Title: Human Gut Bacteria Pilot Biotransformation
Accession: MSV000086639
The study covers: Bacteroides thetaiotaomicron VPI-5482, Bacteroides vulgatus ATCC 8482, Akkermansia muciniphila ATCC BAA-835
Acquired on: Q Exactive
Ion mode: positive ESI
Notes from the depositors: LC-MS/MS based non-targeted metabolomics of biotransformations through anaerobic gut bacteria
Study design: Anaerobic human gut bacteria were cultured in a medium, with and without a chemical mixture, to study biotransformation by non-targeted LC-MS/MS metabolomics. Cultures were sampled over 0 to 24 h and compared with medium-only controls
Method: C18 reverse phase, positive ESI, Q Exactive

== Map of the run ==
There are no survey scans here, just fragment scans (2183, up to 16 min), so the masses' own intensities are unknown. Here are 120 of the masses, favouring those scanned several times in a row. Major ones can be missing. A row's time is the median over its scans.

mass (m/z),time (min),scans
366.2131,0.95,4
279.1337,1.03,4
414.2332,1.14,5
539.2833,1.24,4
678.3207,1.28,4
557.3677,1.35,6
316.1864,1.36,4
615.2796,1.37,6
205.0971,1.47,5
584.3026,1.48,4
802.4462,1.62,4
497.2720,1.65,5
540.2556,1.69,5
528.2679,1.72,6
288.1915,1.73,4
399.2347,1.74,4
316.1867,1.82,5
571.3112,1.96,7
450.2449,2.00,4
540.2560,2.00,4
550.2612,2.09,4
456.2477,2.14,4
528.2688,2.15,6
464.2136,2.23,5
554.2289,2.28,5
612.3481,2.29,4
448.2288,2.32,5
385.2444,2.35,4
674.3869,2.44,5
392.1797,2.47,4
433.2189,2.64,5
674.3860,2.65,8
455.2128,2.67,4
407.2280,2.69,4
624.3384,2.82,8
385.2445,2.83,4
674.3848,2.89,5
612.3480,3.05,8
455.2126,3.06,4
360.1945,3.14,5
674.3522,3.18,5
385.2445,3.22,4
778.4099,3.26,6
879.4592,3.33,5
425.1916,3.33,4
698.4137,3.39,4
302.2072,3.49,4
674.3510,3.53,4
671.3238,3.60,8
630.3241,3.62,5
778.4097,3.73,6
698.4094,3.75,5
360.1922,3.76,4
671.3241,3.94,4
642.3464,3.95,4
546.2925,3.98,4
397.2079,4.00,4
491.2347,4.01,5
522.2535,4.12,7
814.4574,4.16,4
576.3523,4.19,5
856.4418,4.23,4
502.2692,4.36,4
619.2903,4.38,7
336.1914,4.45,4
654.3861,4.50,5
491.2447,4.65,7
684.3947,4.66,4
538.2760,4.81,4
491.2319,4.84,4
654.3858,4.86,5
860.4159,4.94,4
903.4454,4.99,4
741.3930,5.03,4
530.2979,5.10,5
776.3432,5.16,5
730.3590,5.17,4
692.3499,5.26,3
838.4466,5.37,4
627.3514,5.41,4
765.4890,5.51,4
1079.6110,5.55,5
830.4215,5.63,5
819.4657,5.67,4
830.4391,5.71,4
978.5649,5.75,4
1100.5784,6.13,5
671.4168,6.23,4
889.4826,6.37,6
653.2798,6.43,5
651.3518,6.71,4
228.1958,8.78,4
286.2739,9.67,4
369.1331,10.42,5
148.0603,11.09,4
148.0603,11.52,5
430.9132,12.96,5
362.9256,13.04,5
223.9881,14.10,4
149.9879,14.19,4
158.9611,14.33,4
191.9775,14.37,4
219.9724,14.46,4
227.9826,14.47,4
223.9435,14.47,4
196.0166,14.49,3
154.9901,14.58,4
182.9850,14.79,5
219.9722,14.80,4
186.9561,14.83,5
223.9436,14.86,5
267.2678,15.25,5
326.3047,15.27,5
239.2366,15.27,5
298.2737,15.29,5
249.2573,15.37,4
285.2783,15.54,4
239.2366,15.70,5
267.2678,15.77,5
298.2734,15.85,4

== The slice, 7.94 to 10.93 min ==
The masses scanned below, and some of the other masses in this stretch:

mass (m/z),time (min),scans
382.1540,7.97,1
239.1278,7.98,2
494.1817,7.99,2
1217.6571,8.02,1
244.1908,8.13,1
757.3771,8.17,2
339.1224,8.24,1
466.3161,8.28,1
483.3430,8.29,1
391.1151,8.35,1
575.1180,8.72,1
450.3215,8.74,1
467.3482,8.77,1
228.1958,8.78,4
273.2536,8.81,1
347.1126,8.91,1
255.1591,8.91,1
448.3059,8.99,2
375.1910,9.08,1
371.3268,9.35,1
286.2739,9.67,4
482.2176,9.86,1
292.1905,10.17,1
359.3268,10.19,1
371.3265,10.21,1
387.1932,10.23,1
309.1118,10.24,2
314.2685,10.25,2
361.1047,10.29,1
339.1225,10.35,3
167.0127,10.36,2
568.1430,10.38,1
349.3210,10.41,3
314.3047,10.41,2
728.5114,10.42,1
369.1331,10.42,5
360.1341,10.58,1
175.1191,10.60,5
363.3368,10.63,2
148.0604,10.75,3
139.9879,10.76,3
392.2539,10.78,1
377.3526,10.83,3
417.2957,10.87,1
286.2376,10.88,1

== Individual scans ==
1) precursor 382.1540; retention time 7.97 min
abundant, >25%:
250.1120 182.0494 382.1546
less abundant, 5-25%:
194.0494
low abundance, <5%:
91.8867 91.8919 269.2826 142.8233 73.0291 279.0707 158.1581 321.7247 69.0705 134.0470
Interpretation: [M+H]+ of C16H23N5O4S, probably CSc1nc(NCC=C(C)C)c2ncn(C3OC(CO)C(O)C3O)c2n1. Estimated probability 0.77. Class: Purine nucleosides.
Chance of each structure for C16H23N5O4S [M+H]+:
CSc1nc(NCC=C(C)C)c2ncn(C3OC(CO)C(O)C3O)c2n1, p=0.77
not listed, p=0.23
Annotated peaks:
382.1546: C16H24N5O4S+ (precursor)
250.1120: C11H16N5S+ from *n1cnc2c(NCC=C(C)C)nc(SC)nc21
194.0494: C7H8N5S+
182.0494: C6H8N5S+

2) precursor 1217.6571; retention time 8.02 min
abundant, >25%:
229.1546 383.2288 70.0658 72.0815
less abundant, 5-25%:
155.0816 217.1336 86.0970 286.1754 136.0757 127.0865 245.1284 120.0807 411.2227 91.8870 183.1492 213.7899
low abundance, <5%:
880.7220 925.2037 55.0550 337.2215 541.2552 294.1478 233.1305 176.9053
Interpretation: By mass alone: 155.0816 C7H11N2O2+, 136.0757 C8H10NO+, 127.0865 C6H11N2O+, 120.0807 C8H10N+, 86.0970 C5H12N+, 72.0815 C4H10N+, 70.0658 C4H8N+.

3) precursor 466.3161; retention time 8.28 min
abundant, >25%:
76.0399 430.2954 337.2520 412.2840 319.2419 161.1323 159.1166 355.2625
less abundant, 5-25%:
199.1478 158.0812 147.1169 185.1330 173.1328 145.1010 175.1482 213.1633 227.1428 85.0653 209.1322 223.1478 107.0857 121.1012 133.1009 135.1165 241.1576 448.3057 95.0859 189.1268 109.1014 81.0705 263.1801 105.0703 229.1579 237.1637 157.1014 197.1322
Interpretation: [M+H]+ of C26H43NO6; best candidate, uncertain: glycohyocholic acid, CC(CCC(=O)NCC(=O)O)C1CCC2C3C(O)C(O)C4CC(O)CCC4(C)C3CCC12C. Estimated probability 0.69. Class: Steroids and steroid derivatives.
Chance of each structure for C26H43NO6 [M+H]+:
glycohyocholic acid, CC(CCC(=O)NCC(=O)O)C1CCC2C3C(O)C(O)C4CC(O)CCC4(C)C3CCC12C, p=0.69
not listed, p=0.31
Annotated peaks:
448.3057: C26H42NO5+ (loss of H2O)
430.2954: C26H40NO4+ (loss of 2 H2O)
412.2840: C26H38NO3+ (loss of 3 H2O)
355.2625: C24H35O2+
337.2520: C24H33O+
319.2419: C24H31+
237.1637: C18H21+
229.1579: C16H21O+
227.1428: C16H19O+
223.1478: C17H19+
213.1633: C16H21+
209.1322: C16H17+
199.1478: C15H19+
197.1322: C15H17+
189.1268: C13H17O+
185.1330: C14H17+
175.1482: C13H19+
173.1328: C13H17+
161.1323: C12H17+
159.1166: C12H15+
158.0812: C7H12NO3+
157.1014: C12H13+
147.1169: C11H15+
145.1010: C11H13+
135.1165: C10H15+
133.1009: C10H13+
121.1012: C9H13+
109.1014: C8H13+
107.0857: C8H11+
105.0703: C8H9+
95.0859: C7H11+
85.0653: C5H9O+
81.0705: C6H9+
76.0399: C2H6NO2+

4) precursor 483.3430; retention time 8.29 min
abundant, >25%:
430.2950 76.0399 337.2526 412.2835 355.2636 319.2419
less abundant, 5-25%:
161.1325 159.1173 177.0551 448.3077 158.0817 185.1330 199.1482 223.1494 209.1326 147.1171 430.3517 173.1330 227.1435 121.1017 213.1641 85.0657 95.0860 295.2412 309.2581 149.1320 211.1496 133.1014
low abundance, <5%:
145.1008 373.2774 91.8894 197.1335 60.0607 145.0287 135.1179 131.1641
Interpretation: Elutes with scan 3, and the two masses fit one molecule, C26H43NO6, as [M+H]+ there and [M+NH4]+ here. Likely glycohyocholic acid, CC(CCC(=O)NCC(=O)O)C1CCC2C3C(O)C(O)C4CC(O)CCC4(C)C3CCC12C or a close isomer (C26H43NO6, [M+NH4]+). Estimated probability 0.77. Class: Steroids and steroid derivatives.
Chance of each structure for C26H43NO6 [M+NH4]+:
glycohyocholic acid, CC(CCC(=O)NCC(=O)O)C1CCC2C3C(O)C(O)C4CC(O)CCC4(C)C3CCC12C, p=0.42
CC(CCC(=O)NCC(=O)O)C1CCC2C3(O)CCC4CC(O)CCC4(C)C3CC(O)C12C, p=0.06
CC(CCC(=O)NCC(=O)O)C1CCC2C3CC(O)C4(O)CC(O)CCC4(C)C3CCC12C, p=0.05
not listed, p=0.47
Annotated peaks:
448.3077: C26H42NO5+ (loss of H2O + NH3)
430.2950: C26H40NO4+ (loss of 2 H2O + NH3)
412.2835: C26H38NO3+
355.2636: C24H35O2+
337.2526: C24H33O+
319.2419: C24H31+
309.2581: C23H33+
227.1435: C16H19O+
213.1641: C16H21+
209.1326: C16H17+
199.1482: C15H19+
197.1335: C15H17+
185.1330: C14H17+
177.0551: C10H9O3+
173.1330: C13H17+
161.1325: C12H17+
159.1173: C12H15+
158.0817: C7H12NO3+
149.1320: C11H17+
147.1171: C11H15+
145.1008: C11H13+
145.0287: C9H5O2+
135.1179: C10H15+
133.1014: C10H13+
121.1017: C9H13+
95.0860: C7H11+
85.0657: C5H9O+
76.0399: C2H6NO2+

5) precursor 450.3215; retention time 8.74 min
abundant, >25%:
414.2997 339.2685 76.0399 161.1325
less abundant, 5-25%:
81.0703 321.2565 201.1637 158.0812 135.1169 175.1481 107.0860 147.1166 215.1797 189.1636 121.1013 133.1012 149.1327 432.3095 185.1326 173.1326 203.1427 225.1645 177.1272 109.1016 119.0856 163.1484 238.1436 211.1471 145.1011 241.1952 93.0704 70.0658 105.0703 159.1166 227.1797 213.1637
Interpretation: Glycoursodeoxycholic acid, C26H43NO5, [M+H]+, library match (level 2). SMILES CC(CCC(=O)NCC(=O)O)C1CCC2C3C(O)CC4CC(O)CCC4(C)C3CCC12C The spectrum does not separate it from glycodeoxycholic acid (CC(CCC(=O)NCC(=O)O)C1CCC2C3CCC4CC(O)CCC4(C)C3CC(O)C12C).
Annotated peaks:
432.3095: C26H42NO4+ (loss of H2O)
414.2997: C26H40NO3+ (loss of 2 H2O)
339.2685: C24H35O+
321.2565: C24H33+
238.1436: C13H20NO3+
227.1797: C17H23+
225.1645: C17H21+
215.1797: C16H23+
213.1637: C16H21+
203.1427: C14H19O+
201.1637: C15H21+
189.1636: C14H21+
185.1326: C14H17+
177.1272: C12H17O+
175.1481: C13H19+
163.1484: C12H19+
161.1325: C12H17+
159.1166: C12H15+
158.0812: C7H12NO3+
149.1327: C11H17+
147.1166: C11H15+
145.1011: C11H13+
135.1169: C10H15+
133.1012: C10H13+
121.1013: C9H13+
119.0856: C9H11+
109.1016: C8H13+
107.0860: C8H11+
105.0703: C8H9+
93.0704: C7H9+
81.0703: C6H9+
76.0399: C2H6NO2+

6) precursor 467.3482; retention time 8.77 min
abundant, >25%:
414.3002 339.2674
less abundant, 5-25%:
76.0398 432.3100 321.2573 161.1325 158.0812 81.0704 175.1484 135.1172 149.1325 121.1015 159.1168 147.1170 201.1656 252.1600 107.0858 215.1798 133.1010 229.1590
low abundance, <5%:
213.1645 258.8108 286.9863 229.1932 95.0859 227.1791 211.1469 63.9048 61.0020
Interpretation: Appears at about the same time as scan 5, and together they fit one molecule, C26H43NO5, as [M+H]+ there and [M+NH4]+ here. Likely Glycoursodeoxycholic acid, CC(CCC(=O)NCC(=O)O)C1CCC2C3C(O)CC4CC(O)CCC4(C)C3CCC12C or a close isomer (C26H43NO5, [M+NH4]+). Estimated probability 0.81. Class: Steroids and steroid derivatives.
Annotated peaks:
432.3100: C26H42NO4+ (loss of H2O + NH3)
414.3002: C26H40NO3+ (loss of 2 H2O + NH3)
339.2674: C24H35O+
321.2573: C24H33+
252.1600: C14H22NO3+
229.1590: C16H21O+
227.1791: C17H23+
215.1798: C16H23+
213.1645: C16H21+
175.1484: C13H19+
161.1325: C12H17+
159.1168: C12H15+
158.0812: C7H12NO3+
149.1325: C11H17+
147.1170: C11H15+
135.1172: C10H15+
133.1010: C10H13+
121.1015: C9H13+
107.0858: C8H11+
95.0859: C7H11+
81.0704: C6H9+
76.0398: C2H6NO2+

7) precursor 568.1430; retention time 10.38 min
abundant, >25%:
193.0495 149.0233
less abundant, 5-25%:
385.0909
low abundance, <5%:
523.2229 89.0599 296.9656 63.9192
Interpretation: Tentatively O=C(O)c1ccc(C(=O)OCCOC(=O)c2ccc(C(=O)OCCOC(=O)c3ccc(C(=O)O)cc3)cc2)cc1 or a related isomer (C28H22O12, [M+NH4]+). Estimated probability 0.51. Class: Carboxylic acids and derivatives.
Chance of each structure for C28H22O12 [M+NH4]+:
O=C(O)c1ccc(C(=O)OCCOC(=O)c2ccc(C(=O)OCCOC(=O)c3ccc(C(=O)O)cc3)cc2)cc1, p=0.35
O=C(O)c1ccccc1C(=O)OCCOC(=O)c1ccccc1C(=O)OCCOC(=O)c1ccccc1C(=O)O (in silico), p=0.04
not listed, p=0.61
Annotated peaks:
385.0909: C20H17O8+
193.0495: C10H9O4+
149.0233: C8H5O3+

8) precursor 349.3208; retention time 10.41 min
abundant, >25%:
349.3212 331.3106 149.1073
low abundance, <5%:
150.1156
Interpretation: Likely formula C22H40N2O ([M+H]+, ion C22H41N2O+). Estimated probability 0.87.
Annotated peaks:
349.3212: C22H41N2O+ (precursor)
331.3106: C22H39N2+ (loss of H2O)
149.1073: C9H13N2+

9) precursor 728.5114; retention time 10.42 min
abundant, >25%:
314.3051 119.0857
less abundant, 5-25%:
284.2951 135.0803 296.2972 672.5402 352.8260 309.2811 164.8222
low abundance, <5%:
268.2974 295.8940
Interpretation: By mass alone: 135.0803 C9H11O+, 119.0857 C9H11+. Ranked ion formulas (unconfirmed): C40H74NO8S+, score 0.15; C43H70NO8+, score 0.11.

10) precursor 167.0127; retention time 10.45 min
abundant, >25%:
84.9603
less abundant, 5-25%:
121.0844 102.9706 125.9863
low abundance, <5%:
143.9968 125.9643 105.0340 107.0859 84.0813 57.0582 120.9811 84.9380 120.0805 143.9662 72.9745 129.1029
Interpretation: Reads as inorganic or metal-containing ion. Estimated probability 0.80.

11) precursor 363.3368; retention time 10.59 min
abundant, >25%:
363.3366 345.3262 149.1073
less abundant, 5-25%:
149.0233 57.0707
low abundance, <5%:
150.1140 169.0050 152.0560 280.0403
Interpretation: Likely formula C23H42N2O ([M+H]+, ion C23H43N2O+). Estimated probability 0.94.
Annotated peaks:
363.3366: C23H43N2O+ (precursor)
345.3262: C23H41N2+ (loss of H2O)
149.1073: C9H13N2+
57.0707: C4H9+

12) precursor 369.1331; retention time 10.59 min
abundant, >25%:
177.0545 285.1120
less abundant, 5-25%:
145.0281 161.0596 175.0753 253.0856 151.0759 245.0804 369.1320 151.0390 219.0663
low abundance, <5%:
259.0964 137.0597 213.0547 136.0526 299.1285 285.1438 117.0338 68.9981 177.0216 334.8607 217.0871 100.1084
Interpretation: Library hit: curcumin; C21H20O6; [M+H]+; COc1cc(C=CC(=O)CC(=O)C=Cc2ccc(O)c(OC)c2)ccc1O. Alternative with the same formula: COc1ccc(C=CC(=O)CC(=O)C=Cc2cccc(O)c2OC)cc1O.
Annotated peaks:
369.1320: C21H21O6+ (precursor)
299.1285: C18H19O4+ (loss of C3H2O2)
285.1120: C17H17O4+ (loss of C4H4O2)
259.0964: C15H15O4+
253.0856: C16H13O3+
245.0804: C14H13O4+
219.0663: C12H11O4+
213.0547: C13H9O3+
177.0545: C10H9O3+
175.0753: C11H11O2+
161.0596: C10H9O2+
151.0759: C9H11O2+
151.0390: C8H7O3+
145.0281: C9H5O2+
137.0597: C8H9O2+
117.0338: C8H5O+

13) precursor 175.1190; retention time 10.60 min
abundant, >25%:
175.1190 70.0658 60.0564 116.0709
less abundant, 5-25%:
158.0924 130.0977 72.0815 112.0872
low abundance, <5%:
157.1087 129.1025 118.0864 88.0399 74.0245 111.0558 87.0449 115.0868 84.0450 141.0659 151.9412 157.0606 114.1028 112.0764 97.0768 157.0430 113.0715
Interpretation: [M+H]+, C6H14N4O2, NC(=N)NCCCC(N)C(=O)O, Arginine [level 2].
Annotated peaks:
175.1190: C6H15N4O2+ (precursor)
158.0924: C6H12N3O2+ (loss of NH3)
157.1087: C6H13N4O+ (loss of H2O)
130.0977: C5H12N3O+ (loss of CH3NO)
116.0709: C5H10NO2+ from *CCCC(N)C(=O)O
115.0868: C5H11N2O+ (loss of CH4N2O)
114.1028: C5H12N3+ (loss of CH3NO2)
113.0715: C5H9N2O+ (loss of CH6N2O)
112.0872: C5H10N3+ (loss of CH5NO2)
72.0815: C4H10N+
70.0658: C4H8N+

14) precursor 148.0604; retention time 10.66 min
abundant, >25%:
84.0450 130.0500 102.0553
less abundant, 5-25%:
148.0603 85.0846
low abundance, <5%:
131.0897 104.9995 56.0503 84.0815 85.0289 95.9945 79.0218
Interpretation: Level 2: glutamic acid | C5H9NO4 | [M+H]+ | NC(CCC(=O)O)C(=O)O.
Annotated peaks:
148.0603: C5H10NO4+ (precursor)
130.0500: C5H8NO3+ (loss of H2O)
102.0553: C4H8NO2+ (loss of CH2O2)
85.0289: C4H5O2+ (loss of CH5NO2)
84.0450: C4H6NO+ (loss of CH2O2 + H2O)
56.0503: C3H6N+ (loss of C2H4O4)

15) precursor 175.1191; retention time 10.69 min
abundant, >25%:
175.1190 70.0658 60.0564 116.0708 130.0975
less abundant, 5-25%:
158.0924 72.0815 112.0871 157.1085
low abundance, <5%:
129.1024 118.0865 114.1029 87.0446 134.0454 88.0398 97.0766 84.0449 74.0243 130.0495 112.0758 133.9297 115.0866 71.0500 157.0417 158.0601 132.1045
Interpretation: Arginine, C6H14N4O2, [M+H]+, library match (level 2). SMILES C(CCNC(=N)N)C(N)C(=O)O.
Annotated peaks:
175.1190: C6H15N4O2+ (precursor)
158.0924: C6H12N3O2+ (loss of NH3)
157.1085: C6H13N4O+ (loss of H2O)
130.0975: C5H12N3O+ (loss of CH3NO)
116.0708: C5H10NO2+ from *CCCC(N)C(=O)O
114.1029: C5H12N3+ (loss of CH3NO2)
112.0871: C5H10N3+ (loss of CH5NO2)
72.0815: C4H10N+
70.0658: C4H8N+

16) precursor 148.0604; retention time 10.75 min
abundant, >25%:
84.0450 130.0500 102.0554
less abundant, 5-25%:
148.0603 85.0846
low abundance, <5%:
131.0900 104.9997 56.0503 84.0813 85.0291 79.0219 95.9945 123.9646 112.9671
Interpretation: [M+H]+, C5H9NO4, C(CC(=O)O)C(N)C(=O)O, glutamic acid [level 2].
Annotated peaks:
148.0603: C5H10NO4+ (precursor)
130.0500: C5H8NO3+ (loss of H2O)
102.0554: C4H8NO2+ (loss of CH2O2)
85.0291: C4H5O2+ (loss of CH5NO2)
84.0450: C4H6NO+ (loss of CH2O2 + H2O)
56.0503: C3H6N+ (loss of C2H4O4)

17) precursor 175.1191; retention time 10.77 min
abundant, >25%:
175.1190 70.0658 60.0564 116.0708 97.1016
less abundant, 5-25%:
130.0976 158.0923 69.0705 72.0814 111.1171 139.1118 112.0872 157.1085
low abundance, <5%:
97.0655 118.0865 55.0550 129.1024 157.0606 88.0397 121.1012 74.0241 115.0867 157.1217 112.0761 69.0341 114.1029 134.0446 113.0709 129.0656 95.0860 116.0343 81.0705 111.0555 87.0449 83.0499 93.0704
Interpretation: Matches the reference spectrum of Arginine. Formula C6H14N4O2, ion [M+H]+, structure N=C(N)NCCCC(N)C(=O)O.
Annotated peaks:
175.1190: C6H15N4O2+ (precursor)
158.0923: C6H12N3O2+ (loss of NH3)
157.1085: C6H13N4O+ (loss of H2O)
130.0976: C5H12N3O+ (loss of CH3NO)
116.0708: C5H10NO2+ from *CCCC(N)C(=O)O
115.0867: C5H11N2O+ (loss of CH4N2O)
114.1029: C5H12N3+ (loss of CH3NO2)
113.0709: C5H9N2O+ (loss of CH6N2O)
112.0872: C5H10N3+ (loss of CH5NO2)
72.0814: C4H10N+
70.0658: C4H8N+

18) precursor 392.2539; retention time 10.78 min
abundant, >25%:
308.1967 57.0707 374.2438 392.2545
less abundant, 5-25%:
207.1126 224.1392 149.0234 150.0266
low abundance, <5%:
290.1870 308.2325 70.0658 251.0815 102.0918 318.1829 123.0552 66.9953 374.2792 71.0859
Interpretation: Likely formula C21H33N3O4 ([M+H]+, ion C21H34N3O4+). Estimated probability 0.75.
Chance of each structure for C21H33N3O4 [M+H]+:
CC(C)(C)C(=O)Nc1cc(NC(=O)C(C)(C)C)c(O)c(NC(=O)C(C)(C)C)c1 (in silico), p=0.19
not listed, p=0.81
Annotated peaks:
392.2545: C21H34N3O4+ (precursor)
374.2438: C21H32N3O3+ (loss of H2O)
308.1967: C16H26N3O3+ (loss of C5H8O)
224.1392: C11H18N3O2+
207.1126: C11H15N2O2+
149.0234: C8H5O3+
57.0707: C4H9+

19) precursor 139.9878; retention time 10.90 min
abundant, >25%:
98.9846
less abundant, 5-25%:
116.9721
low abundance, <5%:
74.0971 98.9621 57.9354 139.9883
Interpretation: Reads as inorganic or metal-containing ion. Estimated probability 0.80.

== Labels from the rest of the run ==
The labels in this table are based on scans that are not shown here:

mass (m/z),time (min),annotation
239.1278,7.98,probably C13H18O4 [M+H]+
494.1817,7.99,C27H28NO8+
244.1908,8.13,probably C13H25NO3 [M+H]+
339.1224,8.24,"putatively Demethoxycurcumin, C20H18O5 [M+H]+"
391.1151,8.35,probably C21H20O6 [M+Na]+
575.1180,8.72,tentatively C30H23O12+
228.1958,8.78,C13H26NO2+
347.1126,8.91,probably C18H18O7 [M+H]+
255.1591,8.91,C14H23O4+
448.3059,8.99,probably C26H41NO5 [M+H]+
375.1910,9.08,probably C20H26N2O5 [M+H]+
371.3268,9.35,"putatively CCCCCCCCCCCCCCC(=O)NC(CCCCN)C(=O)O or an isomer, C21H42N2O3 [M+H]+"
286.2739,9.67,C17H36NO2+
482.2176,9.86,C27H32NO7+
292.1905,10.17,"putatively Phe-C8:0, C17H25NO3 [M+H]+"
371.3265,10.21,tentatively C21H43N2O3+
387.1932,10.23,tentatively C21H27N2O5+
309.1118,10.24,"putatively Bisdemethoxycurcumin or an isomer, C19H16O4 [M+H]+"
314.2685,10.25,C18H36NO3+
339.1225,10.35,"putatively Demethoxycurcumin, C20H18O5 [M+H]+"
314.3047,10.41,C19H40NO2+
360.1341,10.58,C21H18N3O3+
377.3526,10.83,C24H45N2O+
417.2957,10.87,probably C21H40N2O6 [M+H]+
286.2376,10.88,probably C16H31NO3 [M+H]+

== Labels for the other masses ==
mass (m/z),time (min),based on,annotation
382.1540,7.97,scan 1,"likely CSc1nc(NCC=C(C)C)c2ncn(C3OC(CO)C(O)C3O)c2n1, C16H23N5O4S [M+H]+"
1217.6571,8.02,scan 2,unknown
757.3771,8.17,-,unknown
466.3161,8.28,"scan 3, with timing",probably [M+H]+ of the molecule that gives 483.3430 (likely glycohyocholic acid or an isomer)
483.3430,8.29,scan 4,"likely glycohyocholic acid or an isomer, C26H43NO6 [M+NH4]+"
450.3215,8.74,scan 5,"putatively Glycoursodeoxycholic acid or an isomer, C26H43NO5 [M+H]+"
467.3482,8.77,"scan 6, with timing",probably [M+NH4]+ of the molecule that gives 450.3215 (putatively Glycoursodeoxycholic acid or an isomer)
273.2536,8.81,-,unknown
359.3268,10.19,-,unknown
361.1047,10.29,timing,probably [M+Na]+ of the molecule that gives 339.1225 (putatively Demethoxycurcumin)
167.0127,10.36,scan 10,probably an inorganic or metal-containing ion
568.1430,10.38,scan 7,"tentatively O=C(O)c1ccc(C(=O)OCCOC(=O)c2ccc(C(=O)OCCOC(=O)c3ccc(C(=O)O)cc3)cc2)cc1 or an isomer, C28H22O12 [M+NH4]+, usually a lab contaminant"
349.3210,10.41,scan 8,probably C22H40N2O [M+H]+
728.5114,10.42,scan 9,unknown
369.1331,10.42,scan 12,"putatively curcumin or an isomer, C21H20O6 [M+H]+"
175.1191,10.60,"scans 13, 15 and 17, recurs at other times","putatively Arginine, C6H14N4O2 [M+H]+ (perhaps background, or a peak's tail)"
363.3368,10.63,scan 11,probably C23H42N2O [M+H]+
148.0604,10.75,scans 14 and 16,"putatively glutamic acid, C5H9NO4 [M+H]+"
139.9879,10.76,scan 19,probably an inorganic or metal-containing ion
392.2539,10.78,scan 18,probably C21H33N3O4 [M+H]+

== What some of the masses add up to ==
- At 8.29 min, 2 masses probably come from one molecule, likely glycohyocholic acid or an isomer (C26H43NO6): 483.3430 [M+NH4]+ and 466.3161 [M+H]+.
- At 8.74 min, 2 masses probably come from one molecule, putatively Glycoursodeoxycholic acid or an isomer (C26H43NO5): 450.3215 [M+H]+ and 467.3482 [M+NH4]+.
- At 10.35 min, 2 masses probably come from one molecule, putatively Demethoxycurcumin (C20H18O5): 339.1225 [M+H]+ and 361.1047 [M+Na]+.